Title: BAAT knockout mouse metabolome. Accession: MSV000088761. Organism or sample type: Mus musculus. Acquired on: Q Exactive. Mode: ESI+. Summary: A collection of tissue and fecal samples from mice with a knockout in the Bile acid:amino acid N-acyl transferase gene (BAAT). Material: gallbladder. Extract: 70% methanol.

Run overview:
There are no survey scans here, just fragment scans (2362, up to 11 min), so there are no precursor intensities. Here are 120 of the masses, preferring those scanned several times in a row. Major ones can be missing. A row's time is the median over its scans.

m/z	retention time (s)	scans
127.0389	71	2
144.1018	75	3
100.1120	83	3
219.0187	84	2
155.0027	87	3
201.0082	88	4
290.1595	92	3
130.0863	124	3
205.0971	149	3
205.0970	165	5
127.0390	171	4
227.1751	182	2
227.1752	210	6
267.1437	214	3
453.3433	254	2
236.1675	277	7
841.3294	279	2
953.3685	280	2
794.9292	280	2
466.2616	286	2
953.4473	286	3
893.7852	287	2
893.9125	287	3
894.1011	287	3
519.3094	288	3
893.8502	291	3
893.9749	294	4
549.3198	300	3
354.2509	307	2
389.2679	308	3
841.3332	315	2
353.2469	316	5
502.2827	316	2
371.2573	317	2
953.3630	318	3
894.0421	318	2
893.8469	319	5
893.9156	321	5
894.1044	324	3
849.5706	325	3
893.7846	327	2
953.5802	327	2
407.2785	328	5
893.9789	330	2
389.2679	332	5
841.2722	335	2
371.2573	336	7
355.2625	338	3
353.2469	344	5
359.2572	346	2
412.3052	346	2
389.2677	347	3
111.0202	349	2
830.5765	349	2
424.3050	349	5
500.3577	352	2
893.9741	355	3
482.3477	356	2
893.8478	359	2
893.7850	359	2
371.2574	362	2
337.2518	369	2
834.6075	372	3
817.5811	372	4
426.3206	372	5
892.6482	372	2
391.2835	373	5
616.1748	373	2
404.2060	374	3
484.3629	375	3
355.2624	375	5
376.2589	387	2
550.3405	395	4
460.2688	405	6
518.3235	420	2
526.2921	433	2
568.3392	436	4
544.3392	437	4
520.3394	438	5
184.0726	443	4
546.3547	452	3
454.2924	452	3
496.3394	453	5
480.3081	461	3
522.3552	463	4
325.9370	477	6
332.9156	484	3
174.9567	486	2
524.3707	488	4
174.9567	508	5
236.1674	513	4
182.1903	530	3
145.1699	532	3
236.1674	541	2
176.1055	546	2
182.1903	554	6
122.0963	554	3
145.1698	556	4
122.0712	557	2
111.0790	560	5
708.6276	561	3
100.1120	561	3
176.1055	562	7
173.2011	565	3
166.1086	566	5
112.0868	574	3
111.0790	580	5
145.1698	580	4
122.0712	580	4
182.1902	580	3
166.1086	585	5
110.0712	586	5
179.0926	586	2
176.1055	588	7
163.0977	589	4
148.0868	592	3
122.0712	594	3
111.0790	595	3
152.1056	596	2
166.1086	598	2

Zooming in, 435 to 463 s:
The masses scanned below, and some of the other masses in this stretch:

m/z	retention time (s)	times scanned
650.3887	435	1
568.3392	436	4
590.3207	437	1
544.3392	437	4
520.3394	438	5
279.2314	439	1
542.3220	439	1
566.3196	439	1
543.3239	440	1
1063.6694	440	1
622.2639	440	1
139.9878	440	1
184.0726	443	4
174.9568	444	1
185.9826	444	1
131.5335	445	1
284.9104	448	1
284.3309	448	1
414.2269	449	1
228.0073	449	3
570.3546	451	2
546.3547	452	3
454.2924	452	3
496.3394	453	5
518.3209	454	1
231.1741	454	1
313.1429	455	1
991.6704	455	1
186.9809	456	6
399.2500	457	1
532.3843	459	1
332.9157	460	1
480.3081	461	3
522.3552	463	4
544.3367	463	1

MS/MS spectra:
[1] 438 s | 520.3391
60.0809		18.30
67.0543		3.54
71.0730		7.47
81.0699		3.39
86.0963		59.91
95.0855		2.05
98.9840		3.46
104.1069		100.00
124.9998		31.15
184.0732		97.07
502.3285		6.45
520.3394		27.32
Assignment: Level 3: LPC 18:2 | C26H50NO7P | [M+H]+.
Fragment ions:
60.0809 = C3H10N+
86.0963 = C5H12N+
104.1069 = C5H14NO+
124.9998 = C2H6O4P+
184.0732 = C5H15NO4P+
502.3285 = C26H49NO6P+ (H2O lost)
520.3394 = C26H51NO7P+ precursor

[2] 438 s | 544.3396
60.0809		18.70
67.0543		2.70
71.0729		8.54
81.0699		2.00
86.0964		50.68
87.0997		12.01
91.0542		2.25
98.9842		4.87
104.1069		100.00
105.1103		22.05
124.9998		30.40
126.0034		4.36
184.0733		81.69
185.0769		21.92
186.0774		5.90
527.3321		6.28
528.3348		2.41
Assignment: Lipid: LPC 20:4 (C28H50NO7P, [M+H]+). Double-bond position and branching are not determined.
Fragment ions:
60.0809 = C3H10N+
86.0964 = C5H12N+
98.9842 = H4O4P+
104.1069 = C5H14NO+
124.9998 = C2H6O4P+
184.0733 = C5H15NO4P+

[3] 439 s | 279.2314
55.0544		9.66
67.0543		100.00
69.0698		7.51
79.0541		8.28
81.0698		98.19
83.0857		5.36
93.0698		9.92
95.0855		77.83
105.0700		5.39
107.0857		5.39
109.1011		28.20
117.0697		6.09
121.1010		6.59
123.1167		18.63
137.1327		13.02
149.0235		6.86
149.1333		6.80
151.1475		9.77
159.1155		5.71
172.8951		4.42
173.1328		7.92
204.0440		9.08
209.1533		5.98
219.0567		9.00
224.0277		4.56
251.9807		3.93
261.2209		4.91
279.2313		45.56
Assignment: Ion formula C18H31O2+; adduct and structure open. Class: Fatty Acyls.
Fragment ions:
55.0544 = C4H7+
67.0543 = C5H7+
69.0698 = C5H9+
79.0541 = C6H7+
81.0698 = C6H9+
83.0857 = C6H11+
93.0698 = C7H9+
95.0855 = C7H11+
105.0700 = C8H9+
107.0857 = C8H11+
109.1011 = C8H13+
117.0697 = C9H9+
121.1010 = C9H13+
123.1167 = C9H15+
137.1327 = C10H17+
149.1333 = C11H17+
151.1475 = C11H19+
209.1533 = C13H21O2+ (C5H10 lost)
261.2209 = C18H29O+ (H2O lost)
279.2313 = C18H31O2+ precursor

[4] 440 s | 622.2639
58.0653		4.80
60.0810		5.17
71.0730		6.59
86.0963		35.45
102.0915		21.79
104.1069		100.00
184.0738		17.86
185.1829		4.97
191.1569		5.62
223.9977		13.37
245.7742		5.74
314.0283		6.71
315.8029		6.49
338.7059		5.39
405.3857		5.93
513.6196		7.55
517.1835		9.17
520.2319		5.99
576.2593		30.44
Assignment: Mass differences fit CH2O2 to 576.2593. Tentative formulas, best first: C34H40NO10+ 0.76. Top candidate: [M+H]+ of C34H39NO10. Under C34H40NO10+: assigned ions: 576.2593 C33H38NO8+, 520.2319 C30H34NO7+, 517.1835 C30H29O8+, 314.0283 C15H8NO7+, 104.1069 C5H14NO+, 102.0915 C5H12NO+, 86.0963 C5H12N+, 60.0810 C3H10N+, 58.0653 C3H8N+. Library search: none.

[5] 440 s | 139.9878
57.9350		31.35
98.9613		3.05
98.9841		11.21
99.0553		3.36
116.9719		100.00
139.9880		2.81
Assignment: Likely inorganic or metal-containing ion.

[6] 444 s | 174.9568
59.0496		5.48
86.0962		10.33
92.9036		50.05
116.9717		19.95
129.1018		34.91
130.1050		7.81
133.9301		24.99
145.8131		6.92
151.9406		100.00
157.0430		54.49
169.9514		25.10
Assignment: Likely inorganic or metal-containing ion.

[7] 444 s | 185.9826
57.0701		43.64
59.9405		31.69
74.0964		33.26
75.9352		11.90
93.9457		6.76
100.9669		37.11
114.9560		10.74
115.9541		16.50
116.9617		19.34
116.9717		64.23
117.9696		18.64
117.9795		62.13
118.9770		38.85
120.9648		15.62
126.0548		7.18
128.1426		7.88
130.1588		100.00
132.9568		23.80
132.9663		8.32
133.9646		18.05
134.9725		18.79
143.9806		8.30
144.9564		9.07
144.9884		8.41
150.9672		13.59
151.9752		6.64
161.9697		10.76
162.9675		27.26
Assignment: Likely inorganic or metal-containing ion.

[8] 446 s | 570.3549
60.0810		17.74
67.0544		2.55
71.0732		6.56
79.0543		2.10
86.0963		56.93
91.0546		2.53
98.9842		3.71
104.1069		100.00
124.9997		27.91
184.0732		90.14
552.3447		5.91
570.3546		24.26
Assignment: LPC 22:5, C30H52NO7P, [M+H]+; lysophosphatidylcholine by its class-specific fragments.
Fragment ions:
60.0810 = C3H10N+
86.0963 = C5H12N+
104.1069 = C5H14NO+
124.9997 = C2H6O4P+
184.0732 = C5H15NO4P+
552.3447 = C30H51NO6P+ (H2O lost)
570.3546 = C30H53NO7P+ precursor

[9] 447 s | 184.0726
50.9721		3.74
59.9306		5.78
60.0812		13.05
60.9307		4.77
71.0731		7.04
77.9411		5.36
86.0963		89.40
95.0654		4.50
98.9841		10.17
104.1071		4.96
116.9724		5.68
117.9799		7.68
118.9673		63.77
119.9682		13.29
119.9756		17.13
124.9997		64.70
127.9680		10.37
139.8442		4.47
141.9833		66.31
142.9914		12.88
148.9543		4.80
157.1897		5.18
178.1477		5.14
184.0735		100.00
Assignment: [M]+ of C5H15NO4P, probably Phosphocholine, C[N+](C)(C)CCOP(=O)([O-])O.

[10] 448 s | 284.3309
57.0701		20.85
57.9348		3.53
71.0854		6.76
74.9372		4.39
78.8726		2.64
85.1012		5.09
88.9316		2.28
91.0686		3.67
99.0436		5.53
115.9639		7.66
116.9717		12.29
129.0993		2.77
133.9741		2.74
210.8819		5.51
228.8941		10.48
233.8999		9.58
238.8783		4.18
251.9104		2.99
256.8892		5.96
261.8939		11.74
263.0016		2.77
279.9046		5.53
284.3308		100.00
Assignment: Ion formula C19H42N+; adduct and structure open. A better scan would help confirm this.

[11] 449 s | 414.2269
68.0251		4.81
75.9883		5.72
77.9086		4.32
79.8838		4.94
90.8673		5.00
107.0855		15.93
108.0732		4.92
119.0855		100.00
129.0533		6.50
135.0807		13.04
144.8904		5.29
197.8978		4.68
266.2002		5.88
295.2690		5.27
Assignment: Ion C24H32NO5+, likely [M+NH4]+ of C24H28O5; structure open. A better scan would help confirm this.
Fragment ions:
107.0855 = C8H11+
119.0855 = C9H11+
135.0807 = C9H11O+

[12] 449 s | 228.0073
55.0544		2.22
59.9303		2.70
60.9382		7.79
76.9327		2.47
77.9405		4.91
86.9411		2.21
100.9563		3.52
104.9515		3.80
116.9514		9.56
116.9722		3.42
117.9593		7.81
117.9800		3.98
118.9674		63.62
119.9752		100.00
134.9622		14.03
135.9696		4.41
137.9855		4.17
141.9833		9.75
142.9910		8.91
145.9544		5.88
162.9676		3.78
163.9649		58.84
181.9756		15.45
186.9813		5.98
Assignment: Likely inorganic or metal-containing ion.

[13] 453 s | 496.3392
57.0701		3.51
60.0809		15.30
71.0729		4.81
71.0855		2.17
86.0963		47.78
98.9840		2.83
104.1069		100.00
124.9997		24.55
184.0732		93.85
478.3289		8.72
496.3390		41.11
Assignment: [M+H]+ of LPC 16:0, C24H50NO7P (rule-based lipid annotation).
Fragment ions:
60.0809 = C3H10N+
86.0963 = C5H12N+
104.1069 = C5H14NO+
124.9997 = C2H6O4P+
184.0732 = C5H15NO4P+
478.3289 = C24H49NO6P+ (H2O lost)
496.3390 = C24H51NO7P+ precursor

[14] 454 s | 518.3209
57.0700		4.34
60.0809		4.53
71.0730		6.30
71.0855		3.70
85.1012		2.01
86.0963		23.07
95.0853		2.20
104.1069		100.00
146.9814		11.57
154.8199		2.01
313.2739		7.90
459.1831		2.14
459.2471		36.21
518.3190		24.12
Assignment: Elutes with scan 13, and together they fit one molecule, C24H50NO7P, as [M+H]+ there and [M+Na]+ here. C24H50NO7P, seen as [M+Na]+: LPC 16:0.
Fragment ions:
57.0700 = C4H9+
60.0809 = C3H10N+
71.0855 = C5H11+
86.0963 = C5H12N+
95.0853 = C7H11+
104.1069 = C5H14NO+
146.9814 = C2H5NaO4P+
313.2739 = C19H37O3+
459.2471 = C21H41NaO7P+ (C3H9N lost)
518.3190 = C24H50NNaO7P+ precursor

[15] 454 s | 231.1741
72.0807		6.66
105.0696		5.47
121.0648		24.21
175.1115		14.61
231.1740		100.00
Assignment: Ion formula C16H23O+; adduct and structure open.
Fragment ions:
105.0696 = C8H9+
121.0648 = C8H9O+
175.1115 = C12H15O+ (C4H8 lost)
231.1740 = C16H23O+ precursor

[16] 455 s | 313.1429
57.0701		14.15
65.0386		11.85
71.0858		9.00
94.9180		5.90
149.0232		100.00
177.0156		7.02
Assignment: Tentatively Benzyl butyl phthalate, CCCCOC(=O)c1ccccc1C(=O)OCc1ccccc1 or a related isomer (C19H20O4, [M+H]+). Class: Benzene and substituted derivatives.
Fragment ions:
57.0701 = C4H9+
65.0386 = C5H5+
71.0858 = C5H11+
149.0232 = C8H5O3+
Chance of each structure for C19H20O4 [M+H]+:
Benzyl butyl phthalate, CCCCOC(=O)c1ccccc1C(=O)OCc1ccccc1, p=0.30
1-O-pentyl 2-O-phenyl benzene-1,2-dicarboxylate, CCCCCOC(=O)c1ccccc1C(=O)Oc1ccccc1, p=0.08
something else, p=0.62

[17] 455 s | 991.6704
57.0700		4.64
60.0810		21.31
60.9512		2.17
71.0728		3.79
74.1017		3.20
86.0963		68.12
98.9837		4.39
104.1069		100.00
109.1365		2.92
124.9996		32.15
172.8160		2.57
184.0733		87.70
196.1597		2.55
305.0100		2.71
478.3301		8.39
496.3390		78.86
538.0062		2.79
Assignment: Appears at about the same time as scan 13, and the two masses fit one molecule, C24H50NO7P, as [M+H]+ there and [2M+H]+ here. The ion is then C48H101N2O14P2+.
Fragment ions:
57.0700 = C4H9+
60.0810 = C3H10N+
86.0963 = C5H12N+
98.9837 = H4O4P+
104.1069 = C5H14NO+
124.9996 = C2H6O4P+
184.0733 = C5H15NO4P+
496.3390 = C24H51NO7P+

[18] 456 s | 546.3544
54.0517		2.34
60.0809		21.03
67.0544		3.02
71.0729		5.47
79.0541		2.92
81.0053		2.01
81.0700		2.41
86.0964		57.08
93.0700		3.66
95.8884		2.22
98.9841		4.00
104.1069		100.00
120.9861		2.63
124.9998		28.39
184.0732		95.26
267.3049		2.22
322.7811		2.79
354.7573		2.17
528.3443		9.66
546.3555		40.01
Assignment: Lipid: LPC 20:3 (C28H52NO7P, [M+H]+).
Fragment ions:
60.0809 = C3H10N+
86.0964 = C5H12N+
98.9841 = H4O4P+
104.1069 = C5H14NO+
124.9998 = C2H6O4P+
184.0732 = C5H15NO4P+
528.3443 = C28H51NO6P+ (H2O lost)
546.3555 = C28H53NO7P+ precursor

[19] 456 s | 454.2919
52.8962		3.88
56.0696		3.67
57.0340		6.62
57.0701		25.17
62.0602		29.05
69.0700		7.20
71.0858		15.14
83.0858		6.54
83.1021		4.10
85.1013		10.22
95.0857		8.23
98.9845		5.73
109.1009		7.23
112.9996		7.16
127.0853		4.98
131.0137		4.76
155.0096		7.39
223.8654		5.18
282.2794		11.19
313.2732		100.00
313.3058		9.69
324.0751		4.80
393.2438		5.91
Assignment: lysophosphatidylethanolamine; LPE 16:0; C21H44NO7P; [M+H]+. Branching and the place of the chain on the backbone are not determined.
Fragment ions:
57.0340 = C3H5O+
57.0701 = C4H9+
62.0602 = C2H8NO+
69.0700 = C5H9+
71.0858 = C5H11+
83.0858 = C6H11+
85.1013 = C6H13+
95.0857 = C7H11+
98.9845 = H4O4P+
109.1009 = C8H13+
112.9996 = CH6O4P+
155.0096 = C3H8O5P+
282.2794 = C18H36NO+
313.2732 = C19H37O3+

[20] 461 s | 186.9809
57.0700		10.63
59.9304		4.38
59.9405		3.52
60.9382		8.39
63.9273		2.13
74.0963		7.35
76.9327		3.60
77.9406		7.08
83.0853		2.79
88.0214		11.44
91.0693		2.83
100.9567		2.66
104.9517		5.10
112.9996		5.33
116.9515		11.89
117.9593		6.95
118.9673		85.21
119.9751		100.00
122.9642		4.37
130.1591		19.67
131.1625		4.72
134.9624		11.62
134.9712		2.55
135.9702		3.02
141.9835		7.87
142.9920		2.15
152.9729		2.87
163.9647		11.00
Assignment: Likely inorganic or metal-containing ion.

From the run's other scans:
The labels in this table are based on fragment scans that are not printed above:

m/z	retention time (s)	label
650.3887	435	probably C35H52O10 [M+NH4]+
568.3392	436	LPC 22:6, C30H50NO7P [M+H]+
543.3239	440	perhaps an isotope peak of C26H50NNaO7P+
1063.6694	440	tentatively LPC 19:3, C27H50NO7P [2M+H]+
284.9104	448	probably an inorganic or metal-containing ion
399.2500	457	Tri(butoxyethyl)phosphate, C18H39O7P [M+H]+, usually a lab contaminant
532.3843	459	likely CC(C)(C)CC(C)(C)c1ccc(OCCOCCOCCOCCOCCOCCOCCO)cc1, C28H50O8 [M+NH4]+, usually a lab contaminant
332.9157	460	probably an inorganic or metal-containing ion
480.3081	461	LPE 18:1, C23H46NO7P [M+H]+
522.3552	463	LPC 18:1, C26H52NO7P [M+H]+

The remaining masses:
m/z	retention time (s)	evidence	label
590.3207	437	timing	probably [M+Na]+ of the molecule that gives 568.3392 (LPC 22:6)
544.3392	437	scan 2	LPC 20:4, C28H50NO7P [M+H]+
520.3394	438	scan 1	LPC 18:2, C26H50NO7P [M+H]+
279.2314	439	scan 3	C18H31O2+
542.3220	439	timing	probably [M+Na]+ of the molecule that gives 520.3394 (LPC 18:2)
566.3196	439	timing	probably [M+Na]+ of the molecule that gives 544.3392 (LPC 20:4)
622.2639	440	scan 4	unlabelled
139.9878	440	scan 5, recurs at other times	probably an inorganic or metal-containing ion (perhaps background, or a peak's tail)
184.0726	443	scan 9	likely Phosphocholine, C5H15NO4P [M]+
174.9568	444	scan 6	probably an inorganic or metal-containing ion
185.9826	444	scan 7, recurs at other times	probably an inorganic or metal-containing ion (perhaps background, or a peak's tail)
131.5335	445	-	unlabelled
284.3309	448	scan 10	probably C19H42N+
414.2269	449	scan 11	probably C24H28O5 [M+NH4]+
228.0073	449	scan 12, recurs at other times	probably an inorganic or metal-containing ion (perhaps background, or a peak's tail)
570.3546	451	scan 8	LPC 22:5, C30H52NO7P [M+H]+
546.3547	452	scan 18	LPC 20:3, C28H52NO7P [M+H]+
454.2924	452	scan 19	LPE 16:0, C21H44NO7P [M+H]+
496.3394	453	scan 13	LPC 16:0, C24H50NO7P [M+H]+
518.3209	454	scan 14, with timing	probably [M+Na]+ of the molecule that gives 496.3394 (LPC 16:0)
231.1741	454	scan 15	C16H23O+
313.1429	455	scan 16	tentatively Benzyl butyl phthalate or an isomer, C19H20O4 [M+H]+, usually a lab contaminant
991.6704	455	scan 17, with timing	probably [2M+H]+ of the molecule that gives 496.3394 (LPC 16:0)
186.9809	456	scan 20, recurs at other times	probably an inorganic or metal-containing ion (perhaps background, or a peak's tail)
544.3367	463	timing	probably [M+Na]+ of the molecule that gives 522.3552 (LPC 18:1)

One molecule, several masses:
- At 436 s, 2 masses probably come from one molecule, LPC 22:6 (C30H50NO7P): 568.3392 [M+H]+ and 590.3207 [M+Na]+.
- At 437 s, 2 masses probably come from one molecule, LPC 20:4 (C28H50NO7P): 544.3392 [M+H]+ and 566.3196 [M+Na]+.
- At 438 s, 2 masses probably come from one molecule, LPC 18:2 (C26H50NO7P): 520.3394 [M+H]+ and 542.3220 [M+Na]+.
- At 453 s, 3 masses probably come from one molecule, LPC 16:0 (C24H50NO7P): 496.3394 [M+H]+, 518.3209 [M+Na]+ and 991.6704 [2M+H]+.
- At 463 s, 2 masses probably come from one molecule, LPC 18:1 (C26H52NO7P): 522.3552 [M+H]+ and 544.3367 [M+Na]+.